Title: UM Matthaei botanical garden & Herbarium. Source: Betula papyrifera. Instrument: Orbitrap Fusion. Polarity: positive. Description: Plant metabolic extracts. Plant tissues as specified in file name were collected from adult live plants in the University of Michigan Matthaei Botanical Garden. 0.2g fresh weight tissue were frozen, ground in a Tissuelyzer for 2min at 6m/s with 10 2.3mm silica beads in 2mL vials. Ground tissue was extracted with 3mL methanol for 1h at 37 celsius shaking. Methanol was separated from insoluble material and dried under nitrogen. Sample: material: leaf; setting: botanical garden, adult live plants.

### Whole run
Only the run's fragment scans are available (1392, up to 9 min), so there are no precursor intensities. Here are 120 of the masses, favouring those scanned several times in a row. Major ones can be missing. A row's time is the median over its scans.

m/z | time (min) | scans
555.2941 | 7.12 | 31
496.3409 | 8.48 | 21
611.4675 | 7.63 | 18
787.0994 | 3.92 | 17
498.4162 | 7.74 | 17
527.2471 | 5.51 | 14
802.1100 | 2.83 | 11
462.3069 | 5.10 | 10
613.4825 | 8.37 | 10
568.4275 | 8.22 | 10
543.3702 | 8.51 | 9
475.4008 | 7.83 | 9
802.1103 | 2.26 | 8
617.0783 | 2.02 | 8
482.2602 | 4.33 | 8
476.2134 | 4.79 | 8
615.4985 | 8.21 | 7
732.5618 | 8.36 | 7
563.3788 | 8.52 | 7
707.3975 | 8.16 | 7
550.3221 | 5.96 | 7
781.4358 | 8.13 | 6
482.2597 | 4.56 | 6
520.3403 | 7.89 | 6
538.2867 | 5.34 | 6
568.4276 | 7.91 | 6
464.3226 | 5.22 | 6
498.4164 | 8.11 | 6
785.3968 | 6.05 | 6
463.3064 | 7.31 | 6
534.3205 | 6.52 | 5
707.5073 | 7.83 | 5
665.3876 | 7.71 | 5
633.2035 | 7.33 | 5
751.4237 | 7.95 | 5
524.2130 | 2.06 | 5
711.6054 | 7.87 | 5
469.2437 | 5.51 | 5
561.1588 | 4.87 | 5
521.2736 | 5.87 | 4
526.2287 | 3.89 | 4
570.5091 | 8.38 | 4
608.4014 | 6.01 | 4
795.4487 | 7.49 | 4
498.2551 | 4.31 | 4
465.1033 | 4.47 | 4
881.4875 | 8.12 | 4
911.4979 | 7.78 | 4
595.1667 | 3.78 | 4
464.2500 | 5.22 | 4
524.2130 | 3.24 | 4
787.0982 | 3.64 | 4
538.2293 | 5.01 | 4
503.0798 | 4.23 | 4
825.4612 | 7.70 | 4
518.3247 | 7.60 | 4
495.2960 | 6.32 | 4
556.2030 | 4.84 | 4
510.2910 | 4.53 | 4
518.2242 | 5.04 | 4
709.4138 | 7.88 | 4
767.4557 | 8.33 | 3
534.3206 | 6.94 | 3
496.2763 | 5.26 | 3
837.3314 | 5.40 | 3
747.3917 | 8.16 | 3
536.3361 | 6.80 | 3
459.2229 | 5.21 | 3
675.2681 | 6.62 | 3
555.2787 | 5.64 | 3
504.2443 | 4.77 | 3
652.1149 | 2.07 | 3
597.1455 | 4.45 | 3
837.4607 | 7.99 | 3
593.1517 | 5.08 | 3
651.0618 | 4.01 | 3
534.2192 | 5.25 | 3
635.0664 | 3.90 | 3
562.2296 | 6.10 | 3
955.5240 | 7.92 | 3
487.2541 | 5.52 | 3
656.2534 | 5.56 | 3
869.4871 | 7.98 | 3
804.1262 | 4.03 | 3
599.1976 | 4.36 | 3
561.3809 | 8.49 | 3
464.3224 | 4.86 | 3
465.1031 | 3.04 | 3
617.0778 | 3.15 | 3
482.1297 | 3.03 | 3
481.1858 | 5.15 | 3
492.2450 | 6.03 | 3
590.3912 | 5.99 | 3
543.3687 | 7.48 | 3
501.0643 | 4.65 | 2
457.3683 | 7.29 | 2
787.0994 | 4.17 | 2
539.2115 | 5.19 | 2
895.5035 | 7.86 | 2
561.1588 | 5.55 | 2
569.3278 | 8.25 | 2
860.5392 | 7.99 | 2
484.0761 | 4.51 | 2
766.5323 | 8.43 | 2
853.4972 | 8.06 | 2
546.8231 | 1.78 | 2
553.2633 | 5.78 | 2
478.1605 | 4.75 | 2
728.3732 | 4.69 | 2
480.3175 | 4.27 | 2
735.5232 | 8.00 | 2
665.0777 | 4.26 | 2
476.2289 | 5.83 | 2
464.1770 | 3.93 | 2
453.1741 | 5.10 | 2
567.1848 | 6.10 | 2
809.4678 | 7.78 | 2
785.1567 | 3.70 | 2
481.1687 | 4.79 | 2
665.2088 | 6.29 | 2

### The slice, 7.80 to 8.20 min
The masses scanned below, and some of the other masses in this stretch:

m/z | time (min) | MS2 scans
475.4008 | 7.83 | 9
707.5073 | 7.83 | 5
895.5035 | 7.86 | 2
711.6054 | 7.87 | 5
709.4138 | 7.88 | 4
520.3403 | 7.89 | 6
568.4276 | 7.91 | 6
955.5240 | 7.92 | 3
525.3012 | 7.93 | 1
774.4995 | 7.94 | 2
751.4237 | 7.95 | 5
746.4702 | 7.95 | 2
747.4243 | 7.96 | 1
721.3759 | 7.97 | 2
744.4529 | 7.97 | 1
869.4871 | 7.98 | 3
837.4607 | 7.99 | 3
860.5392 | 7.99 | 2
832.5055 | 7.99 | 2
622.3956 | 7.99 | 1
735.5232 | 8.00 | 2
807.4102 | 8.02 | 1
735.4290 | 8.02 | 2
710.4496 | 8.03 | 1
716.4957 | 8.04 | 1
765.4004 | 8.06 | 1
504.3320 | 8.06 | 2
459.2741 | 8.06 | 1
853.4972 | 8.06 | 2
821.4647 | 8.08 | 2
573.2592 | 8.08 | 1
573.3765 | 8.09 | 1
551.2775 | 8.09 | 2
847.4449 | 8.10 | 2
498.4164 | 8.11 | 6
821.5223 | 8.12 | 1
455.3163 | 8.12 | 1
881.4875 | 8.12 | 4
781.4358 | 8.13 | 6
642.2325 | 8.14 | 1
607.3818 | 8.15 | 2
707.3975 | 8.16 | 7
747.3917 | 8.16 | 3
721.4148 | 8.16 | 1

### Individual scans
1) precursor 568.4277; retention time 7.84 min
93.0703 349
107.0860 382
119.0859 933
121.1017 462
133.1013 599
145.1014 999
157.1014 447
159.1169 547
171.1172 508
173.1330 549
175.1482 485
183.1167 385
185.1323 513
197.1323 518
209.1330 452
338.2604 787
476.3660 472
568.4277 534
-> Fragments with one fitting formula: 173.1330 C13H17+, 171.1172 C13H15+, 159.1169 C12H15+, 157.1014 C12H13+, 145.1014 C11H13+, 133.1013 C10H13+, 121.1017 C9H13+, 119.0859 C9H11+, 107.0860 C8H11+, 93.0703 C7H9+. No confident formula. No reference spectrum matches.

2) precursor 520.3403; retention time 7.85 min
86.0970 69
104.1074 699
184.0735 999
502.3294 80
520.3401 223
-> Level 3: LPC 18:2 | C26H50NO7P | [M+H]+.
Annotated peaks: m/z 520.3401 precursor; m/z 502.3294 C26H49NO6P+ loss of H2O; m/z 184.0735 C5H15NO4P+; m/z 104.1074 C5H14NO+; m/z 86.0970 C5H12N+

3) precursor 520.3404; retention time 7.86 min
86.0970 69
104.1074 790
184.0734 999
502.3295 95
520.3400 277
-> Lipid: LPC 18:2 (C26H50NO7P, [M+H]+).
Annotated peaks: m/z 520.3400 precursor; m/z 502.3295 C26H49NO6P+ loss of H2O; m/z 184.0734 C5H15NO4P+; m/z 104.1074 C5H14NO+; m/z 86.0970 C5H12N+

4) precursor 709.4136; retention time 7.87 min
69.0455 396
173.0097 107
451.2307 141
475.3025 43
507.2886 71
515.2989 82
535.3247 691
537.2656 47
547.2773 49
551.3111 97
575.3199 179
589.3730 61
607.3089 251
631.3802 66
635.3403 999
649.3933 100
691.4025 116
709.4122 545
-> Tentative composition C36H62NaO12+. This ion alone may not settle the call.

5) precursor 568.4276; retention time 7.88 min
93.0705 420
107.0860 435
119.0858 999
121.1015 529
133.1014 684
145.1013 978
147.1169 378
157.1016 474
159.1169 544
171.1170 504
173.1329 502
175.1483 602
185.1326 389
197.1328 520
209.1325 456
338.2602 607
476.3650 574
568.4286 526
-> Fragments with one fitting formula: 173.1329 C13H17+, 171.1170 C13H15+, 157.1016 C12H13+, 147.1169 C11H15+, 145.1013 C11H13+, 133.1014 C10H13+, 121.1015 C9H13+, 119.0858 C9H11+, 107.0860 C8H11+, 93.0705 C7H9+. No confident formula. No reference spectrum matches.

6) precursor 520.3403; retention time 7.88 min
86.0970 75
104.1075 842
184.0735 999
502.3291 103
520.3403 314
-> Level 3: LPC 18:2 | C26H50NO7P | [M+H]+.
Annotated peaks: m/z 520.3403 precursor; m/z 184.0735 C5H15NO4P+; m/z 104.1075 C5H14NO+; m/z 86.0970 C5H12N+

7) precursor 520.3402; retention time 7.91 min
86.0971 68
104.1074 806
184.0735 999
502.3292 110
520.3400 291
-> [M+H]+ of LPC 18:2, C26H50NO7P (rule-based lipid annotation).
Annotated peaks: m/z 520.3400 precursor; m/z 184.0735 C5H15NO4P+; m/z 104.1074 C5H14NO+; m/z 86.0971 C5H12N+

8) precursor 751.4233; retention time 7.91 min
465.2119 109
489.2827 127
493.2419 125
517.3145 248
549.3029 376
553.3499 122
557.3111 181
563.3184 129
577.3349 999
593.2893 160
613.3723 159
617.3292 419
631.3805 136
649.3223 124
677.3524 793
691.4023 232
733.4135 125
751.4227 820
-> Tentative composition C38H64NaO13+. This scan alone may not settle the call. Confidence 0.58.
Annotated peaks: m/z 751.4227 precursor; m/z 677.3524 C34H54NaO12+ loss of C4H10O; m/z 649.3223 C32H50NaO12+ loss of C6H14O; m/z 613.3723 C34H54NaO8+ loss of C4H10O5; m/z 577.3349 C30H50NaO9+ loss of C8H14O4; m/z 557.3111 C30H46NaO8+ loss of C8H18O5; m/z 517.3145 C28H46NaO7+; m/z 493.2419 C24H38NaO9+; m/z 489.2827 C26H42NaO7+; m/z 465.2119 C22H34NaO9+

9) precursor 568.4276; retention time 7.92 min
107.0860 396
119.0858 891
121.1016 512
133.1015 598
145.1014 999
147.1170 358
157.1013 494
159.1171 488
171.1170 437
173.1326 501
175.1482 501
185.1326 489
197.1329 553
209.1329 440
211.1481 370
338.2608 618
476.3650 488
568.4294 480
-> Fragments with one fitting formula: 173.1326 C13H17+, 171.1170 C13H15+, 159.1171 C12H15+, 157.1013 C12H13+, 147.1170 C11H15+, 145.1014 C11H13+, 133.1015 C10H13+, 121.1016 C9H13+, 119.0858 C9H11+, 107.0860 C8H11+. No confident formula. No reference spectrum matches.

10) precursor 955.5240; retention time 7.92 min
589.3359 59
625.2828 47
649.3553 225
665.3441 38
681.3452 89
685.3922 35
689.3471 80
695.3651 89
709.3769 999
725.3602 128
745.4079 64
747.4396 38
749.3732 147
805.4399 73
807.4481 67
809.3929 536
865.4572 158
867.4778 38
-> Tentative composition C55H72N4NaO9+. This ion alone may not settle the call. Confidence 0.66.
Annotated peaks: m/z 749.3732 C47H52NNaO6+•; m/z 695.3651 C35H52N4NaO9+

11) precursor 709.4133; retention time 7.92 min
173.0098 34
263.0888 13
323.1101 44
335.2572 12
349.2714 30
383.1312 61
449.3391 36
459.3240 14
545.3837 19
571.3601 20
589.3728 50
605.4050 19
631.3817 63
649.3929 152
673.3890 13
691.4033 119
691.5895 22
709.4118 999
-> Tentative composition C36H62NaO12+. Confidence 0.57.
Annotated peaks: m/z 709.4118 precursor; m/z 691.4033 C36H60NaO11+ loss of H2O; m/z 649.3929 C34H58NaO10+ loss of C2H4O2; m/z 589.3728 C32H54NaO8+ loss of C4H8O4; m/z 545.3837 C31H54NaO6+ loss of C5H8O6; m/z 335.2572 C19H36NaO3+

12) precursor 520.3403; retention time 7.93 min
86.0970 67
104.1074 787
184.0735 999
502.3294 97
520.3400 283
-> Lipid: LPC 18:2 (C26H50NO7P, [M+H]+). Double-bond position and branching are not determined.
Annotated peaks: m/z 520.3400 precursor; m/z 502.3294 C26H49NO6P+ loss of H2O; m/z 184.0735 C5H15NO4P+; m/z 104.1074 C5H14NO+; m/z 86.0970 C5H12N+

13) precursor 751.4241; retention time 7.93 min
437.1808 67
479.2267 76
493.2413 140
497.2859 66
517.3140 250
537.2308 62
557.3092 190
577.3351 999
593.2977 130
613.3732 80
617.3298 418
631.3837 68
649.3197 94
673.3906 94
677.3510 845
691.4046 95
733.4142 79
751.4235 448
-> Tentative composition C38H64NaO13+. This scan alone may not settle the call. Confidence 0.77.
Annotated peaks: m/z 751.4235 precursor; m/z 733.4142 C38H62NaO12+ loss of H2O; m/z 691.4046 C36H60NaO11+ loss of C2H4O2; m/z 677.3510 C34H54NaO12+ loss of C4H10O; m/z 649.3197 C32H50NaO12+ loss of C6H14O; m/z 631.3837 C34H56NaO9+ loss of C4H8O4; m/z 613.3732 C34H54NaO8+ loss of C4H10O5; m/z 577.3351 C30H50NaO9+ loss of C8H14O4; m/z 557.3092 C30H46NaO8+ loss of C8H18O5; m/z 537.2308 C25H38NaO11+; m/z 517.3140 C28H46NaO7+; m/z 493.2413 C24H38NaO9+; m/z 479.2267 C23H36NaO9+

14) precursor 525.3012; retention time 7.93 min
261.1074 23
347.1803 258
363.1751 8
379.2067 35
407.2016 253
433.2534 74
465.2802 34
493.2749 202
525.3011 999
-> Precursor loses CH4O to 493.2749, C2H4O2 to 465.2802. Formula candidates: C35H41O4+ 0.50. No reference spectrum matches.

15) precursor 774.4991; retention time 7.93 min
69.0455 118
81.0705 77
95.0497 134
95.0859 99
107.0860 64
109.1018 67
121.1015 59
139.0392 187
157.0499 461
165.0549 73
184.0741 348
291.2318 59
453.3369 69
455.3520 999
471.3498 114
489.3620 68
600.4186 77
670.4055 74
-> Fragments with one fitting formula: 157.0499 C7H9O4+, 139.0392 C7H7O3+, 121.1015 C9H13+, 109.1018 C8H13+, 107.0860 C8H11+, 95.0859 C7H11+, 95.0497 C6H7O+, 81.0705 C6H9+. No confident formula. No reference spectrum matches.

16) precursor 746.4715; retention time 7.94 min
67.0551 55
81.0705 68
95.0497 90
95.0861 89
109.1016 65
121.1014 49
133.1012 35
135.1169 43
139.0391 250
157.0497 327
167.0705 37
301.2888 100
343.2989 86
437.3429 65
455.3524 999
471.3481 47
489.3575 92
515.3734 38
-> Fragments with one fitting formula: 157.0497 C7H9O4+, 139.0391 C7H7O3+, 109.1016 C8H13+, 95.0861 C7H11+, 95.0497 C6H7O+, 81.0705 C6H9+. No confident formula. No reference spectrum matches.

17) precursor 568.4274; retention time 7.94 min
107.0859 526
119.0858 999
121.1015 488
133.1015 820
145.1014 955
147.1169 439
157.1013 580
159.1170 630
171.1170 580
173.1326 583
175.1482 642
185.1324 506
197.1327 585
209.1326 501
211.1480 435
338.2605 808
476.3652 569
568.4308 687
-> Fragments with one fitting formula: 173.1326 C13H17+, 171.1170 C13H15+, 159.1170 C12H15+, 157.1013 C12H13+, 147.1169 C11H15+, 145.1014 C11H13+, 133.1015 C10H13+, 121.1015 C9H13+, 119.0858 C9H11+, 107.0859 C8H11+. No confident formula. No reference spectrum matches.

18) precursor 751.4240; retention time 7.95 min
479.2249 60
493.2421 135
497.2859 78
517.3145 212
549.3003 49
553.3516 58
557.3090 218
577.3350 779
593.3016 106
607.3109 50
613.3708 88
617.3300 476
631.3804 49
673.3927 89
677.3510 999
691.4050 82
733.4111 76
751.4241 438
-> Tentative composition C38H64NaO13+. This scan alone may not settle the call. Confidence 0.75.
Annotated peaks: m/z 751.4241 precursor; m/z 691.4050 C36H60NaO11+ loss of C2H4O2; m/z 677.3510 C34H54NaO12+ loss of C4H10O; m/z 673.3927 C36H58NaO10+ loss of C2H6O3; m/z 617.3300 C32H50NaO10+ loss of C6H14O3; m/z 607.3109 C30H48NaO11+ loss of C8H16O2; m/z 577.3350 C30H50NaO9+ loss of C8H14O4; m/z 557.3090 C30H46NaO8+ loss of C8H18O5; m/z 553.3516 C32H50NaO6+ loss of C6H14O7; m/z 517.3145 C28H46NaO7+; m/z 493.2421 C24H38NaO9+

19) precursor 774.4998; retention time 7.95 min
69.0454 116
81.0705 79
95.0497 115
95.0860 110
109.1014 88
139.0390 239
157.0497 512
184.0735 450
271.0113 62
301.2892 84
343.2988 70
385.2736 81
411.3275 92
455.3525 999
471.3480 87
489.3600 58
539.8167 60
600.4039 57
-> Fragments with one fitting formula: 139.0390 C7H7O3+, 109.1014 C8H13+, 95.0860 C7H11+, 95.0497 C6H7O+, 81.0705 C6H9+. No confident formula. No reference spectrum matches.

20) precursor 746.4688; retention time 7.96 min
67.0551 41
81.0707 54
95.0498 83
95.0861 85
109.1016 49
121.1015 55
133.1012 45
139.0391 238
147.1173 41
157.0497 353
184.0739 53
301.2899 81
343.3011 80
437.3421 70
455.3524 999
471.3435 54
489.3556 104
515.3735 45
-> Tentative composition C38H68NO13+. This ion alone may not settle the call.

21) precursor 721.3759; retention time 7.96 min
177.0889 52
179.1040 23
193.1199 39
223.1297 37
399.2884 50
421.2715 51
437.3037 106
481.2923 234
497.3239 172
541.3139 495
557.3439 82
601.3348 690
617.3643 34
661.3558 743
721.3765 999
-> Tentative composition C36H58NaO13+. This scan alone may not settle the call.

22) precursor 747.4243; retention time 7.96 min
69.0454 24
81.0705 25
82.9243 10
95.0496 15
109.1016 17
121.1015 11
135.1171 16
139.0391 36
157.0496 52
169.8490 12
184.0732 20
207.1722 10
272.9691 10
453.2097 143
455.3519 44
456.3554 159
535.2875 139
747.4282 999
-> Fragments with one fitting formula: 139.0391 C7H7O3+, 135.1171 C10H15+, 121.1015 C9H13+, 109.1016 C8H13+, 95.0496 C6H7O+, 81.0705 C6H9+. No confident formula. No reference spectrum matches.

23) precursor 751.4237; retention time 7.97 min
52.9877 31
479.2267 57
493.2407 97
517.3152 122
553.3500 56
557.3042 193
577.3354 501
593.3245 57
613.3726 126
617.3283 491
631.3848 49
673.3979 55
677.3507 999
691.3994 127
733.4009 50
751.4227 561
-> Tentative composition C38H64NaO13+. This scan alone may not settle the call.

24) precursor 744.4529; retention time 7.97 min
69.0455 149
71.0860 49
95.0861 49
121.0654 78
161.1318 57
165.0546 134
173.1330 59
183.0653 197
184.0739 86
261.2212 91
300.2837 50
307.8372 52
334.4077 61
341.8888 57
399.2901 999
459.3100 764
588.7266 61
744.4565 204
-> C38H66NO13+; most likely C38H62O13 as [M+NH4]+. No structure assigned. This scan alone may not settle the call. Confidence 0.91.
Annotated peaks: m/z 744.4565 precursor; m/z 399.2901 C26H39O3+; m/z 261.2212 C18H29O+; m/z 183.0653 C9H11O4+; m/z 173.1330 C13H17+; m/z 165.0546 C9H9O3+; m/z 121.0654 C8H9O+; m/z 95.0861 C7H11+; m/z 71.0860 C5H11+

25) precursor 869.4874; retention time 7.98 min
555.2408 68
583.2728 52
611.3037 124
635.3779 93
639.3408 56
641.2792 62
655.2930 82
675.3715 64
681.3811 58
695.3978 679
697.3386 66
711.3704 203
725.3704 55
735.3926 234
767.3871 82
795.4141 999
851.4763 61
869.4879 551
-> Tentative composition C43H74NaO16+. This ion alone may not settle the call.

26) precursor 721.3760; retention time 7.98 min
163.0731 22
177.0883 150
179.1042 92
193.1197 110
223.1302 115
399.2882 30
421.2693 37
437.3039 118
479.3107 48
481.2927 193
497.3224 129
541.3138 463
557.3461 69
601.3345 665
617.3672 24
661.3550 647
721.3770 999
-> Tentative composition C36H58NaO13+. This scan alone may not settle the call.

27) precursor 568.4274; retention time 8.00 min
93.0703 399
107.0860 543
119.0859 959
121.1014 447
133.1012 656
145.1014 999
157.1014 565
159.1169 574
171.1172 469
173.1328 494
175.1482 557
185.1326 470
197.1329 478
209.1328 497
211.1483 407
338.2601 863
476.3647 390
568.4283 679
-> Fragments with one fitting formula: 173.1328 C13H17+, 171.1172 C13H15+, 159.1169 C12H15+, 157.1014 C12H13+, 145.1014 C11H13+, 133.1012 C10H13+, 121.1014 C9H13+, 119.0859 C9H11+, 107.0860 C8H11+, 93.0703 C7H9+. Formula candidates: C38H54N3O+ 0.17. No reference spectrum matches.

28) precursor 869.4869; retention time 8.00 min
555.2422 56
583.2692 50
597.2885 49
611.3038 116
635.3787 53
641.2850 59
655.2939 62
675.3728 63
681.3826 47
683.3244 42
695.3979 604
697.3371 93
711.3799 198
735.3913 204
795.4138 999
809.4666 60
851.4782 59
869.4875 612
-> Tentative composition C43H74NaO16+. This ion alone may not settle the call.

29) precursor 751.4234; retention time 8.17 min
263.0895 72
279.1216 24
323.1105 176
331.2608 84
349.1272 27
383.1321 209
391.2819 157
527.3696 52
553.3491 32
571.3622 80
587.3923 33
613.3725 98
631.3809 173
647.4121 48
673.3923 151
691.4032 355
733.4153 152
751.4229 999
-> Tentative composition C38H64NaO13+. This scan alone may not settle the call. Confidence 0.64.
Annotated peaks: m/z 751.4229 precursor; m/z 733.4153 C38H62NaO12+ loss of H2O; m/z 691.4032 C36H60NaO11+ loss of C2H4O2; m/z 613.3725 C34H54NaO8+ loss of C4H10O5; m/z 587.3923 C33H56NaO7+ loss of C5H8O6; m/z 571.3622 C32H52NaO7+ loss of C6H12O6; m/z 383.1321 C16H24NaO9+; m/z 349.1272 C16H22NaO7+; m/z 323.1105 C14H20NaO7+; m/z 279.1216 C13H20NaO5+; m/z 263.0895 C12H16NaO5+

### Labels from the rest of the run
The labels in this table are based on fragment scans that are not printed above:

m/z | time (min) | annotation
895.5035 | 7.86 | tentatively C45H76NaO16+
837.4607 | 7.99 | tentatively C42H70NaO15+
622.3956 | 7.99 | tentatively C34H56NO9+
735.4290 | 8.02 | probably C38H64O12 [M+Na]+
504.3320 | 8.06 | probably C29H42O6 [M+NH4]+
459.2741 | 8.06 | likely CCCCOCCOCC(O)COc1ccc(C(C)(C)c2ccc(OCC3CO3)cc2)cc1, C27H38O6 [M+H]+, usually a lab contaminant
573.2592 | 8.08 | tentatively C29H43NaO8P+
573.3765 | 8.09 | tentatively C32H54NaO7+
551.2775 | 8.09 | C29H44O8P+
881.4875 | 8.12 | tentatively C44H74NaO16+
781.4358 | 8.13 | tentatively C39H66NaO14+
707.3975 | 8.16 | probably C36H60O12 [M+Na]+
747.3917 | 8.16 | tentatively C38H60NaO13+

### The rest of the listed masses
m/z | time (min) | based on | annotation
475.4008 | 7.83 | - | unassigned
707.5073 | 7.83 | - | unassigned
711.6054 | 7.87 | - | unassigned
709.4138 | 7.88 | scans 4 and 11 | tentatively C36H62NaO12+
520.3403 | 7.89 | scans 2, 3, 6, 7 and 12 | LPC 18:2, C26H50NO7P [M+H]+
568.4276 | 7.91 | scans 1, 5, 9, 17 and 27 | unassigned
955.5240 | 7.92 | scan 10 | tentatively C55H72N4NaO9+
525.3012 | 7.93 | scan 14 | unassigned
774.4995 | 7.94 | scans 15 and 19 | unassigned
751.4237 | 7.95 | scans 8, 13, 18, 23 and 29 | tentatively C38H64NaO13+
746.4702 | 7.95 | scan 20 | tentatively C38H68NO13+
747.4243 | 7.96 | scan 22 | unassigned
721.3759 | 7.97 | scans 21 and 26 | tentatively C36H58NaO13+
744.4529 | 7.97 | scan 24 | probably C38H62O13 [M+NH4]+
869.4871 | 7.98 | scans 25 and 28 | tentatively C43H74NaO16+
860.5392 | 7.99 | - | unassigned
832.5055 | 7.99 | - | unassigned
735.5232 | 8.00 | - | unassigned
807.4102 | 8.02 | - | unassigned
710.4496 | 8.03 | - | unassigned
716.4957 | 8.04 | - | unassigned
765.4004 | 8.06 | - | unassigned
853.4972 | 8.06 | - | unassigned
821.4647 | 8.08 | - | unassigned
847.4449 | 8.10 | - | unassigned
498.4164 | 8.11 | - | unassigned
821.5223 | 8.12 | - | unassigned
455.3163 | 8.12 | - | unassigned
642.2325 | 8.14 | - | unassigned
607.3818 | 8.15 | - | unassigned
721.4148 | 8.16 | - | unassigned